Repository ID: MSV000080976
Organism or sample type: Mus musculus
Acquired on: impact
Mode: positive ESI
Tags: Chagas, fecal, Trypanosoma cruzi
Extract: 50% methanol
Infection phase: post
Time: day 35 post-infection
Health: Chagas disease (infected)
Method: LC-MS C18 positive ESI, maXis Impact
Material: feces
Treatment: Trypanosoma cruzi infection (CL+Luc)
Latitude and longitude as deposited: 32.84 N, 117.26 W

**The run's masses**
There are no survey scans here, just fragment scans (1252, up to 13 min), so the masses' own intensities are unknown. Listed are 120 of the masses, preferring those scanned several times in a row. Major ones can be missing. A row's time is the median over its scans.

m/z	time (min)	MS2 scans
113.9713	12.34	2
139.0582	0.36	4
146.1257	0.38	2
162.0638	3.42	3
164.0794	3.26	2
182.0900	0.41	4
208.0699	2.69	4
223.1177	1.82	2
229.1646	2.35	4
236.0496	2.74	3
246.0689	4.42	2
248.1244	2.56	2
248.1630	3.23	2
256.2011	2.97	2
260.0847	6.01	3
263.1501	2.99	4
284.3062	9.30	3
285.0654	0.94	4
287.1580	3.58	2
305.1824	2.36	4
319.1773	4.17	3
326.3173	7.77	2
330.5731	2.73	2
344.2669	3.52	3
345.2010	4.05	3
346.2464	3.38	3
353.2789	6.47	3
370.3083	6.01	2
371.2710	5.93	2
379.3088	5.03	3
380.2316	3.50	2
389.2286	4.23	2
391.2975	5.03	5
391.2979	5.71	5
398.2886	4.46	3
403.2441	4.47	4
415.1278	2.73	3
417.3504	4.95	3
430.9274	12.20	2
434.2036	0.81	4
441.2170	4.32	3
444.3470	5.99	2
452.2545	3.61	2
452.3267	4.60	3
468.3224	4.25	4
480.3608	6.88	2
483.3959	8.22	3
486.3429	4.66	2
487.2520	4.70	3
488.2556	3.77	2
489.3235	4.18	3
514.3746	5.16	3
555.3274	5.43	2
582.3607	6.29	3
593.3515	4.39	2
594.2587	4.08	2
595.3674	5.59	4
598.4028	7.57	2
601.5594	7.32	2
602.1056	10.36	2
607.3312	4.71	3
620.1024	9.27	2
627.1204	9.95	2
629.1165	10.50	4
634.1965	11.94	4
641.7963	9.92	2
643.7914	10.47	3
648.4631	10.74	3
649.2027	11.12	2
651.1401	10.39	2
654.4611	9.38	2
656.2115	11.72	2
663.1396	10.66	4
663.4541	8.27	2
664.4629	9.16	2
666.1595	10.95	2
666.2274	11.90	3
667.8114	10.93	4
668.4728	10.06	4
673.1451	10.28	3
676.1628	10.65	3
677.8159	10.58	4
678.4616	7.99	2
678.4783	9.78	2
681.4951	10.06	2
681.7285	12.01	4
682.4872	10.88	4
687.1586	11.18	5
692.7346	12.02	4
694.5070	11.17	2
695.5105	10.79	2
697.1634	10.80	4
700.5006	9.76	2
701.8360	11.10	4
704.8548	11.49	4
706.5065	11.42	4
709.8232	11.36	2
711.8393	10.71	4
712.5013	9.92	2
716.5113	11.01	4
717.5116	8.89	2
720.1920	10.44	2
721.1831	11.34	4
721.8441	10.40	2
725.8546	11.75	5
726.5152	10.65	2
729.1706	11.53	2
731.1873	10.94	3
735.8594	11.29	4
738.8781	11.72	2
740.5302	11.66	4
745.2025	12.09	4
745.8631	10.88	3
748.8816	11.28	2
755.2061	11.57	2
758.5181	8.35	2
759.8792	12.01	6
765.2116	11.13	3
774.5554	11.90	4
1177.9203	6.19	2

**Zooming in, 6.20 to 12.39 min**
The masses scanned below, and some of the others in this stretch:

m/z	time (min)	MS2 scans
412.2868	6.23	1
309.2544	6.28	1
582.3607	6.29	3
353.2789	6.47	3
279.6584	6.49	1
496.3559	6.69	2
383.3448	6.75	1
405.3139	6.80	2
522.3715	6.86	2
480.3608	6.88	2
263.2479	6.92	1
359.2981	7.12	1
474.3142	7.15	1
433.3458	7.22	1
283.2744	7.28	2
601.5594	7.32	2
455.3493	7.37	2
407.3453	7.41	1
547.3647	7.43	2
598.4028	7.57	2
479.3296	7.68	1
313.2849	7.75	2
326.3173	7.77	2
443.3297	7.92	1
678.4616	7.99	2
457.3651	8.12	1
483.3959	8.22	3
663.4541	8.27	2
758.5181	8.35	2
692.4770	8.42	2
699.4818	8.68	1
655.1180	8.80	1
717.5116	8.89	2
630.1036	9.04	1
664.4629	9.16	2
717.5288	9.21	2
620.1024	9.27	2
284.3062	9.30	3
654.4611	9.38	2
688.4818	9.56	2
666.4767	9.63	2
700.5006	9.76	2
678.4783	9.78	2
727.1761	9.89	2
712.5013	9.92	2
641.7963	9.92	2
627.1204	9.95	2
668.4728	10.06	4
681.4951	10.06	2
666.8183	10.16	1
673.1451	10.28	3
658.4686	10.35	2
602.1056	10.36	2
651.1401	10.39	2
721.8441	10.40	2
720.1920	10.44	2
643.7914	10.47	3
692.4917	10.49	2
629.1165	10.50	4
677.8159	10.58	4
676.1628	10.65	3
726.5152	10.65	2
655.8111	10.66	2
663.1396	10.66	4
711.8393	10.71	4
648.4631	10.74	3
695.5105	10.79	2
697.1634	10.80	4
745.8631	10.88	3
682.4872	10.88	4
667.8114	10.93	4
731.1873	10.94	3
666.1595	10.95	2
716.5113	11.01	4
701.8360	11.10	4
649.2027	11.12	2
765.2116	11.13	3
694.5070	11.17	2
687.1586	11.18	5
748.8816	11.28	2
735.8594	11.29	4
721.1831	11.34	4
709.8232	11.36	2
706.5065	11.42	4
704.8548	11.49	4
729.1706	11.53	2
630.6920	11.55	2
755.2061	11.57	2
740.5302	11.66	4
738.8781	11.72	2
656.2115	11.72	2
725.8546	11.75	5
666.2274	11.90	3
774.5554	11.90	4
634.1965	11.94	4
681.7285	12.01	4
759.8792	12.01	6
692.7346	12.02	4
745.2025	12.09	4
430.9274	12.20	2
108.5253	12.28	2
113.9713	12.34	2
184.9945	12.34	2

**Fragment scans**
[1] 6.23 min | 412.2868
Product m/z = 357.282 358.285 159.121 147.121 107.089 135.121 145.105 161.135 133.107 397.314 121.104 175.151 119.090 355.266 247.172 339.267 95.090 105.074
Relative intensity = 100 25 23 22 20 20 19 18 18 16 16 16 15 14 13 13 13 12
Tentative formulas, best first: C23H42NO3S+ 0.18. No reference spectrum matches.

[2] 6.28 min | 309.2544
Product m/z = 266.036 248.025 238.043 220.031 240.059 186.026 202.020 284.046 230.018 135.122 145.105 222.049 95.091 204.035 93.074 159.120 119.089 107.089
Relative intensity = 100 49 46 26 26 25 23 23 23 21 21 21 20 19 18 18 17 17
No formula scored well. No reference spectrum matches.

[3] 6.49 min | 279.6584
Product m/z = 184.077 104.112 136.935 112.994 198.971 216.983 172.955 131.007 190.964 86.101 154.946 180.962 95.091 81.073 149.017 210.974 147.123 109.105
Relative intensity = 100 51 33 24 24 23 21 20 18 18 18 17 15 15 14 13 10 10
No formula scored well. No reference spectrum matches.

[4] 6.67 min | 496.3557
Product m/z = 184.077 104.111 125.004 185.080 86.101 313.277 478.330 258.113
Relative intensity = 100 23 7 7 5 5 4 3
Tentative formulas, best first: C28H51NO4P+ 0.09. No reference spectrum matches.

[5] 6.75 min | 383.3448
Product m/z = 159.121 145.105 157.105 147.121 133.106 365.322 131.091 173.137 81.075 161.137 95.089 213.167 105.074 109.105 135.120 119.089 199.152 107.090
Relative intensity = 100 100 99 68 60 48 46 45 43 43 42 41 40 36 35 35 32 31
Ion formula probably C26H43N2+. The call may need more than this one scan. Much of the strong signal is not assigned to this ion.

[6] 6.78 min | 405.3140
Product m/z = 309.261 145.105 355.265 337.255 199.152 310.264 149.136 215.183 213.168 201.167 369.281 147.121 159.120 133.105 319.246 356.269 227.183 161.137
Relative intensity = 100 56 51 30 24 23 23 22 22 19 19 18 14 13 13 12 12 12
Ion formula probably C27H42NaO+. This ion alone may not settle the call. Much of the strong signal is not assigned to this ion.

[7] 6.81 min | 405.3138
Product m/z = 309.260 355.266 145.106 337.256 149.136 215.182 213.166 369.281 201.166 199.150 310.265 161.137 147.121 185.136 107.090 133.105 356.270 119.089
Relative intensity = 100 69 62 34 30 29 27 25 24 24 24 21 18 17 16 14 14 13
Ion formula probably C27H42NaO+. This ion alone may not settle the call. Much of the strong signal is not assigned to this ion.

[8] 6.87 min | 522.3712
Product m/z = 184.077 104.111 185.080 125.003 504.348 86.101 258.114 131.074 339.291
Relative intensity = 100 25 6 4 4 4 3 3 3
Tentative formulas, best first: C32H48N3O3+ 0.09. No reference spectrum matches.

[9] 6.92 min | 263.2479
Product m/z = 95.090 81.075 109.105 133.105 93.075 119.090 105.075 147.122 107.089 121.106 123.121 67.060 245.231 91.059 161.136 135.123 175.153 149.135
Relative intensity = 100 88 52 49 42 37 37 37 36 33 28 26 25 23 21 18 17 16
No formula scored well. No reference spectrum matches.

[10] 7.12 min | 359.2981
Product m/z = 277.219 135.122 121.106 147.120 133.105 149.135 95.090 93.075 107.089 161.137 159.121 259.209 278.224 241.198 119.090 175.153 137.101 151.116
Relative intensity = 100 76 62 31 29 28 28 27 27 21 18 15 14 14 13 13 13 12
Ion formula C24H39O2+; adduct and structure open. Much of the strong signal is not assigned to this ion.

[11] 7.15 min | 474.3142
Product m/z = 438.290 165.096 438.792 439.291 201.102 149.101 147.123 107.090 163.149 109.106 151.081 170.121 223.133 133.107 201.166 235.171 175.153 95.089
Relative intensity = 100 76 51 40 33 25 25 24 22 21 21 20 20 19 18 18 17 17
Losses from the precursor: 2 H2O to 438.290. No formula scored well. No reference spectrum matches.

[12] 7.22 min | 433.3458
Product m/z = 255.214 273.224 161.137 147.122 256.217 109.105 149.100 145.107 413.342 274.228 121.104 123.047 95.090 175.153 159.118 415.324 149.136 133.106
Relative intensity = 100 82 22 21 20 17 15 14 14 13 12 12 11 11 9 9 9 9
Losses from the precursor: HF to 413.342. No formula scored well. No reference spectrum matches.

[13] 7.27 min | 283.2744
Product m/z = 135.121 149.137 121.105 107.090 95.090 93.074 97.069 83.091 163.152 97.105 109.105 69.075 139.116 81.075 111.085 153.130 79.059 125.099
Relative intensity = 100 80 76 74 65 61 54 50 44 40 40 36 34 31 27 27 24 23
Ion formula probably C17H35N2O+. The call may need more than this one scan. Much of the strong signal is not assigned to this ion.

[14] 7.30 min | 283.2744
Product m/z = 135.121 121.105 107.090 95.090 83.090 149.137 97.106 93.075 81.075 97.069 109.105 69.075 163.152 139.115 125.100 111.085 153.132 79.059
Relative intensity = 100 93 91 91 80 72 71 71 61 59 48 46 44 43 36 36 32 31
Ion formula probably C17H35N2O+. The call may need more than this one scan. Much of the strong signal is not assigned to this ion.

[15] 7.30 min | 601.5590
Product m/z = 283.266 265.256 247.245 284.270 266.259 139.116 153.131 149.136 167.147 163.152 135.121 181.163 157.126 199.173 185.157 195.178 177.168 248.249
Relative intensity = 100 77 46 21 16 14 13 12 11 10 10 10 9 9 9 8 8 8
Tentative formulas, best first: C40H73O3+ 0.25. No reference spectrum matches.

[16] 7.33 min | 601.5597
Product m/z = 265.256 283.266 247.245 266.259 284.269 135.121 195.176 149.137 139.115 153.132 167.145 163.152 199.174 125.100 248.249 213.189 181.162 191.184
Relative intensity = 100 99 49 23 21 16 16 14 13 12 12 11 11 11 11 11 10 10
Tentative formulas, best first: C40H73O3+ 0.51. If right, neutral C40H72O3, [M+H]+. Under C40H73O3+: assigned ions: 283.266 C18H35O2+, 265.256 C18H33O+, 247.245 C18H31+, 195.176 C13H23O+, 167.145 C11H19O+. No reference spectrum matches.

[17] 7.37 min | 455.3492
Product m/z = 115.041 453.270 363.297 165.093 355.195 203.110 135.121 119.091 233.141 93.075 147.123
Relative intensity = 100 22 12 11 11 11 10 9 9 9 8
Tentative formulas, best first: C25H47N2O5+ 0.10. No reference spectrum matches.

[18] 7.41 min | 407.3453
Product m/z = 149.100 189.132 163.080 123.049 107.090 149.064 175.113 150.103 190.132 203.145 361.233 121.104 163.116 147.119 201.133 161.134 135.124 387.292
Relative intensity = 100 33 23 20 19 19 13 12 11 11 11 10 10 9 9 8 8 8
No formula scored well. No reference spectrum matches.

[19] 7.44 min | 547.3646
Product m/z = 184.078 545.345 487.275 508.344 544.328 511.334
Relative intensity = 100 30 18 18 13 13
Ion formula probably C27H56KO8+. This ion alone may not settle the call.

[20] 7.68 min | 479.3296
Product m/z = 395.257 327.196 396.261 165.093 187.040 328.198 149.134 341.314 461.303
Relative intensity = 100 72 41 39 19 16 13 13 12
Ion formula probably C30H48KO2+. This ion alone may not settle the call.

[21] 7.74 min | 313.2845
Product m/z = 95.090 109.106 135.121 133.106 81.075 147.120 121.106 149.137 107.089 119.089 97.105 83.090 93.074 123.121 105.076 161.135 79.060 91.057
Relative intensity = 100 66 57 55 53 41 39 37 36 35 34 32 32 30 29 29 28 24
Ion formula probably C18H37N2O2+. This scan alone may not settle the call. Much of the strong signal is not assigned to this ion.

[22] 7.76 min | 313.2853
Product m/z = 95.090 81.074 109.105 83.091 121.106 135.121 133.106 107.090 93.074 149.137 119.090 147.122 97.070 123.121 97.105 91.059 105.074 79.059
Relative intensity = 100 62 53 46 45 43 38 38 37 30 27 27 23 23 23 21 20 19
Ion formula probably C18H37N2O2+. This scan alone may not settle the call. Much of the strong signal is not assigned to this ion.

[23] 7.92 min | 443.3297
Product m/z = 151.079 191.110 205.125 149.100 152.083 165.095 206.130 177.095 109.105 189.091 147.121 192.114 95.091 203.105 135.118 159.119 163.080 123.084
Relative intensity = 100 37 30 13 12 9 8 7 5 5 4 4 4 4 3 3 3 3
Tentative formulas, best first: C24H47N2O3S+ 0.09. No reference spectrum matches.

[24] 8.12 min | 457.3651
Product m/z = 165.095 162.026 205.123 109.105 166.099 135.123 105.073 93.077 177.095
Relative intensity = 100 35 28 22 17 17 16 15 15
Ion formula probably C30H49O3+. This scan alone may not settle the call.

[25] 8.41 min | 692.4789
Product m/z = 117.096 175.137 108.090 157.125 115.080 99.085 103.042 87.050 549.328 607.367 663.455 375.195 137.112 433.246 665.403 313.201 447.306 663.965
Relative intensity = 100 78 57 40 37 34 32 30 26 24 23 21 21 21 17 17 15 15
No formula scored well. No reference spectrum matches.

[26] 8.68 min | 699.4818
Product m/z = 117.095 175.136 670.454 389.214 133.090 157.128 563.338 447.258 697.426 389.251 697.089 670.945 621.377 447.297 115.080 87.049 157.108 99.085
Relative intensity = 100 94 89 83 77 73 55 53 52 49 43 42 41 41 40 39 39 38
Tentative formulas, best first: C47H60FN4+ 0.36. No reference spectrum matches.

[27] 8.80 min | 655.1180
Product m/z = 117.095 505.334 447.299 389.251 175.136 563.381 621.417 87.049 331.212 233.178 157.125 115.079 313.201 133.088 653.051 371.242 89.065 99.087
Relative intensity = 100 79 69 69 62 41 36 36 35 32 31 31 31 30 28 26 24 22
No formula scored well. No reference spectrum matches.

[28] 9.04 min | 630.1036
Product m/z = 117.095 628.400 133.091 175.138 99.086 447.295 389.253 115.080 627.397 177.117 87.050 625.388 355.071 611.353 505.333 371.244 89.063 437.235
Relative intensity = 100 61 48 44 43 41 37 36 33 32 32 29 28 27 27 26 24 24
Reads as siloxane background ion. This scan alone may not settle the call. (p = 0.93)

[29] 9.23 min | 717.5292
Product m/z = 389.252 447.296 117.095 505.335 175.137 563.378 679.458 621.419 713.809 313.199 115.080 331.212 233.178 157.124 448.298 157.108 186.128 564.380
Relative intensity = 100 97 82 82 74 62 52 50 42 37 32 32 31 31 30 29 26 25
No formula scored well. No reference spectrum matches.

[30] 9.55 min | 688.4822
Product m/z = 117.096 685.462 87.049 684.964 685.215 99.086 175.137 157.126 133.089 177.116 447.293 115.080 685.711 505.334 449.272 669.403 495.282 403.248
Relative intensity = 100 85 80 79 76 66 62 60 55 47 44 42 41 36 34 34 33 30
Ion formula probably C33H70NO13+. The call may need more than this one scan.

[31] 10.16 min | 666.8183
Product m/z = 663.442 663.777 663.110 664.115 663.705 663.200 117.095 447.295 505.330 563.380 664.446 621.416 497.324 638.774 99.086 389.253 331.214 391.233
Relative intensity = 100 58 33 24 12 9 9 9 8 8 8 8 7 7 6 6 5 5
Reads as inorganic or metal-containing ion. This scan alone may not settle the call. (p = 0.70)

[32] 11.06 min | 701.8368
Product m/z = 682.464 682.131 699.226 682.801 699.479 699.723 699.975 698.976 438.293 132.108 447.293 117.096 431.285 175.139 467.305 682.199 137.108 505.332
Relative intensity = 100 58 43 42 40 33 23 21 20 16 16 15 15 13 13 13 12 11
No formula scored well. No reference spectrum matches.

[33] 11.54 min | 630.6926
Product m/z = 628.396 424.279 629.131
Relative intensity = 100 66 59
Reads as inorganic or metal-containing ion. This scan alone may not settle the call. (p = 0.75)

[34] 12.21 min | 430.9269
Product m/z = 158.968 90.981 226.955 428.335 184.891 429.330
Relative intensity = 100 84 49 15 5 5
Reads as inorganic or metal-containing ion. (p = 0.80)

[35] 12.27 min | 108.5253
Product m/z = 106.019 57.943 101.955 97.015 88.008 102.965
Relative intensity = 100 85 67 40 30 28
Reads as inorganic or metal-containing ion. This scan alone may not settle the call. (p = 0.78)

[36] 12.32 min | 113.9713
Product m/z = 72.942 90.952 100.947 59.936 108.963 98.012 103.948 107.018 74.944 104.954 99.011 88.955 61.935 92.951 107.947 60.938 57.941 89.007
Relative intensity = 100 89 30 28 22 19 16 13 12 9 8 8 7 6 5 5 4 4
Reads as inorganic or metal-containing ion. (p = 0.80)

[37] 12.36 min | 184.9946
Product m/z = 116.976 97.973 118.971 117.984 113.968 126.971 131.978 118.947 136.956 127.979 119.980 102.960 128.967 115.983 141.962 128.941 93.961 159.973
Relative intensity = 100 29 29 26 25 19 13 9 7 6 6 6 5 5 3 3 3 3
Reads as inorganic or metal-containing ion. (p = 0.80)

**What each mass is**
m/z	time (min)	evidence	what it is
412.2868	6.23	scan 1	unknown
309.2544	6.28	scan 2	unknown
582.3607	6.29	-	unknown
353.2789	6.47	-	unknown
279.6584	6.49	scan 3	unknown
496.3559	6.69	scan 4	unknown
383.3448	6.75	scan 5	tentatively C26H43N2+ (the spectrum may be mixed)
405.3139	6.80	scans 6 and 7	tentatively C27H42NaO+ (the spectrum may be mixed)
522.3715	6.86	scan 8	unknown
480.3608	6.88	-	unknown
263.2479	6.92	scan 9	unknown
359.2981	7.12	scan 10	probably C24H39O2+ (the spectrum may be mixed)
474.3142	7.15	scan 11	unknown
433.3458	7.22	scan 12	unknown
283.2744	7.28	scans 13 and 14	tentatively C17H35N2O+ (the spectrum may be mixed)
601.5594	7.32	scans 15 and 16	unknown
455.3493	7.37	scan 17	unknown
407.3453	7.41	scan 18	unknown
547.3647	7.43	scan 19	tentatively C27H56KO8+
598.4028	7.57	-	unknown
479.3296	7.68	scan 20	tentatively C30H48KO2+
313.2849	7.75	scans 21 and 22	tentatively C18H37N2O2+ (the spectrum may be mixed)
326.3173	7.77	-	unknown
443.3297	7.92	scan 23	unknown
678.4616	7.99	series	probably a PEG-type polymer or detergent, one of a series 44.026 Da apart in neutral mass
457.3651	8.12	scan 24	tentatively C30H49O3+
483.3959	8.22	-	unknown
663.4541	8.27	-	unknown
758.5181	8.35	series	probably a PEG-type polymer or detergent, one of a series 44.026 Da apart in neutral mass
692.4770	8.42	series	probably a PEG-type polymer or detergent, one of a series 44.026 Da apart in neutral mass
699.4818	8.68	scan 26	unknown
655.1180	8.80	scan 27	unknown
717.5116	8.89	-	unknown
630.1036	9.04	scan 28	probably a siloxane background ion
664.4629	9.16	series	probably a PEG-type polymer or detergent, one of a series 44.026 Da apart in neutral mass
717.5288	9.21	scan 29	unknown
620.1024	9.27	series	probably a PEG-type polymer or detergent, one of a series 44.026 Da apart in neutral mass
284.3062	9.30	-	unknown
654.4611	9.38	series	probably a PEG-type polymer or detergent, one of a series 44.026 Da apart in neutral mass
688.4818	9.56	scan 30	tentatively C33H70NO13+
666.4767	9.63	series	probably a PEG-type polymer or detergent, one of a series 44.026 Da apart in neutral mass
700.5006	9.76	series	probably a PEG-type polymer or detergent, one of a series 44.026 Da apart in neutral mass
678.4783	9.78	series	probably a PEG-type polymer or detergent, one of a series 44.026 Da apart in neutral mass
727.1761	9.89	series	probably a PEG-type polymer or detergent, one of a series 44.026 Da apart in neutral mass
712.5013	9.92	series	probably a PEG-type polymer or detergent, one of a series 44.026 Da apart in neutral mass
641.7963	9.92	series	probably a PEG-type polymer or detergent, one of a series 44.026 Da apart in neutral mass
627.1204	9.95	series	probably a PEG-type polymer or detergent, one of a series 44.026 Da apart in neutral mass
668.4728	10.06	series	probably a PEG-type polymer or detergent, one of a series 44.026 Da apart in neutral mass
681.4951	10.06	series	probably a PEG-type polymer or detergent, one of a series 44.026 Da apart in neutral mass
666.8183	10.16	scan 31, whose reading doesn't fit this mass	probably a PEG-type polymer or detergent, one of a series 44.026 Da apart in neutral mass
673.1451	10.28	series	probably a PEG-type polymer or detergent, one of a series 44.026 Da apart in neutral mass
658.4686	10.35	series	probably a PEG-type polymer or detergent, one of a series 44.026 Da apart in neutral mass
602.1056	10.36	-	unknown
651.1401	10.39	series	probably a PEG-type polymer or detergent, one of a series 44.026 Da apart in neutral mass
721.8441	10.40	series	probably a PEG-type polymer or detergent, one of a series 44.026 Da apart in neutral mass
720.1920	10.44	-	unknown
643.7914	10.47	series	probably a PEG-type polymer or detergent, one of a series 44.026 Da apart in neutral mass
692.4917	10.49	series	probably a PEG-type polymer or detergent, one of a series 44.026 Da apart in neutral mass
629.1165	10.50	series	probably a PEG-type polymer or detergent, one of a series 44.026 Da apart in neutral mass
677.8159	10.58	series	probably a PEG-type polymer or detergent, one of a series 44.026 Da apart in neutral mass
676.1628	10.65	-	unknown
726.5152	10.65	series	probably a PEG-type polymer or detergent, one of a series 44.026 Da apart in neutral mass
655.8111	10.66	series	probably a PEG-type polymer or detergent, one of a series 44.026 Da apart in neutral mass
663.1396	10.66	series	probably a PEG-type polymer or detergent, one of a series 44.026 Da apart in neutral mass
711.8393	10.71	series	probably a PEG-type polymer or detergent, one of a series 44.026 Da apart in neutral mass
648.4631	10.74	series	probably a PEG-type polymer or detergent, one of a series 44.026 Da apart in neutral mass
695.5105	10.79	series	probably a PEG-type polymer or detergent, one of a series 44.026 Da apart in neutral mass
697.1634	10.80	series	probably a PEG-type polymer or detergent, one of a series 44.026 Da apart in neutral mass
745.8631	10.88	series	probably a PEG-type polymer or detergent, one of a series 44.026 Da apart in neutral mass
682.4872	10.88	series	probably a PEG-type polymer or detergent, one of a series 44.026 Da apart in neutral mass
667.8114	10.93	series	probably a PEG-type polymer or detergent, one of a series 44.026 Da apart in neutral mass
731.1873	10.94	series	probably a PEG-type polymer or detergent, one of a series 44.026 Da apart in neutral mass
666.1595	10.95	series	probably a PEG-type polymer or detergent, one of a series 44.026 Da apart in neutral mass
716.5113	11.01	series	probably a PEG-type polymer or detergent, one of a series 44.026 Da apart in neutral mass
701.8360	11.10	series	probably a PEG-type polymer or detergent, one of a series 44.026 Da apart in neutral mass
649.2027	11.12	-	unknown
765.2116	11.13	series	probably a PEG-type polymer or detergent, one of a series 44.026 Da apart in neutral mass
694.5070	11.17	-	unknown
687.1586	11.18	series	probably a PEG-type polymer or detergent, one of a series 44.026 Da apart in neutral mass
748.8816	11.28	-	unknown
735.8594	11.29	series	probably a PEG-type polymer or detergent, one of a series 44.026 Da apart in neutral mass
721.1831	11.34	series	probably a PEG-type polymer or detergent, one of a series 44.026 Da apart in neutral mass
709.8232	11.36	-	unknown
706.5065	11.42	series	probably a PEG-type polymer or detergent, one of a series 44.026 Da apart in neutral mass
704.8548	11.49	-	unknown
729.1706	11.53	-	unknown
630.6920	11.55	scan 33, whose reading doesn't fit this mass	unknown
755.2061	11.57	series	probably a PEG-type polymer or detergent, one of a series 44.026 Da apart in neutral mass
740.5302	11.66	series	probably a PEG-type polymer or detergent, one of a series 44.026 Da apart in neutral mass
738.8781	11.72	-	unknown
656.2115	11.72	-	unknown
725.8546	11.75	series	probably a PEG-type polymer or detergent, one of a series 44.026 Da apart in neutral mass
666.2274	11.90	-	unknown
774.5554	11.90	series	probably a PEG-type polymer or detergent, one of a series 44.026 Da apart in neutral mass
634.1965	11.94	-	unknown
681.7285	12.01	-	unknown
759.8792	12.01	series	probably a PEG-type polymer or detergent, one of a series 44.026 Da apart in neutral mass
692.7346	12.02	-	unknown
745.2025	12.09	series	probably a PEG-type polymer or detergent, one of a series 44.026 Da apart in neutral mass
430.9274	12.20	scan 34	probably an inorganic or metal-containing ion
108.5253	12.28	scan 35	probably an inorganic or metal-containing ion
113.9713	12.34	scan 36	probably an inorganic or metal-containing ion
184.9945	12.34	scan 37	probably an inorganic or metal-containing ion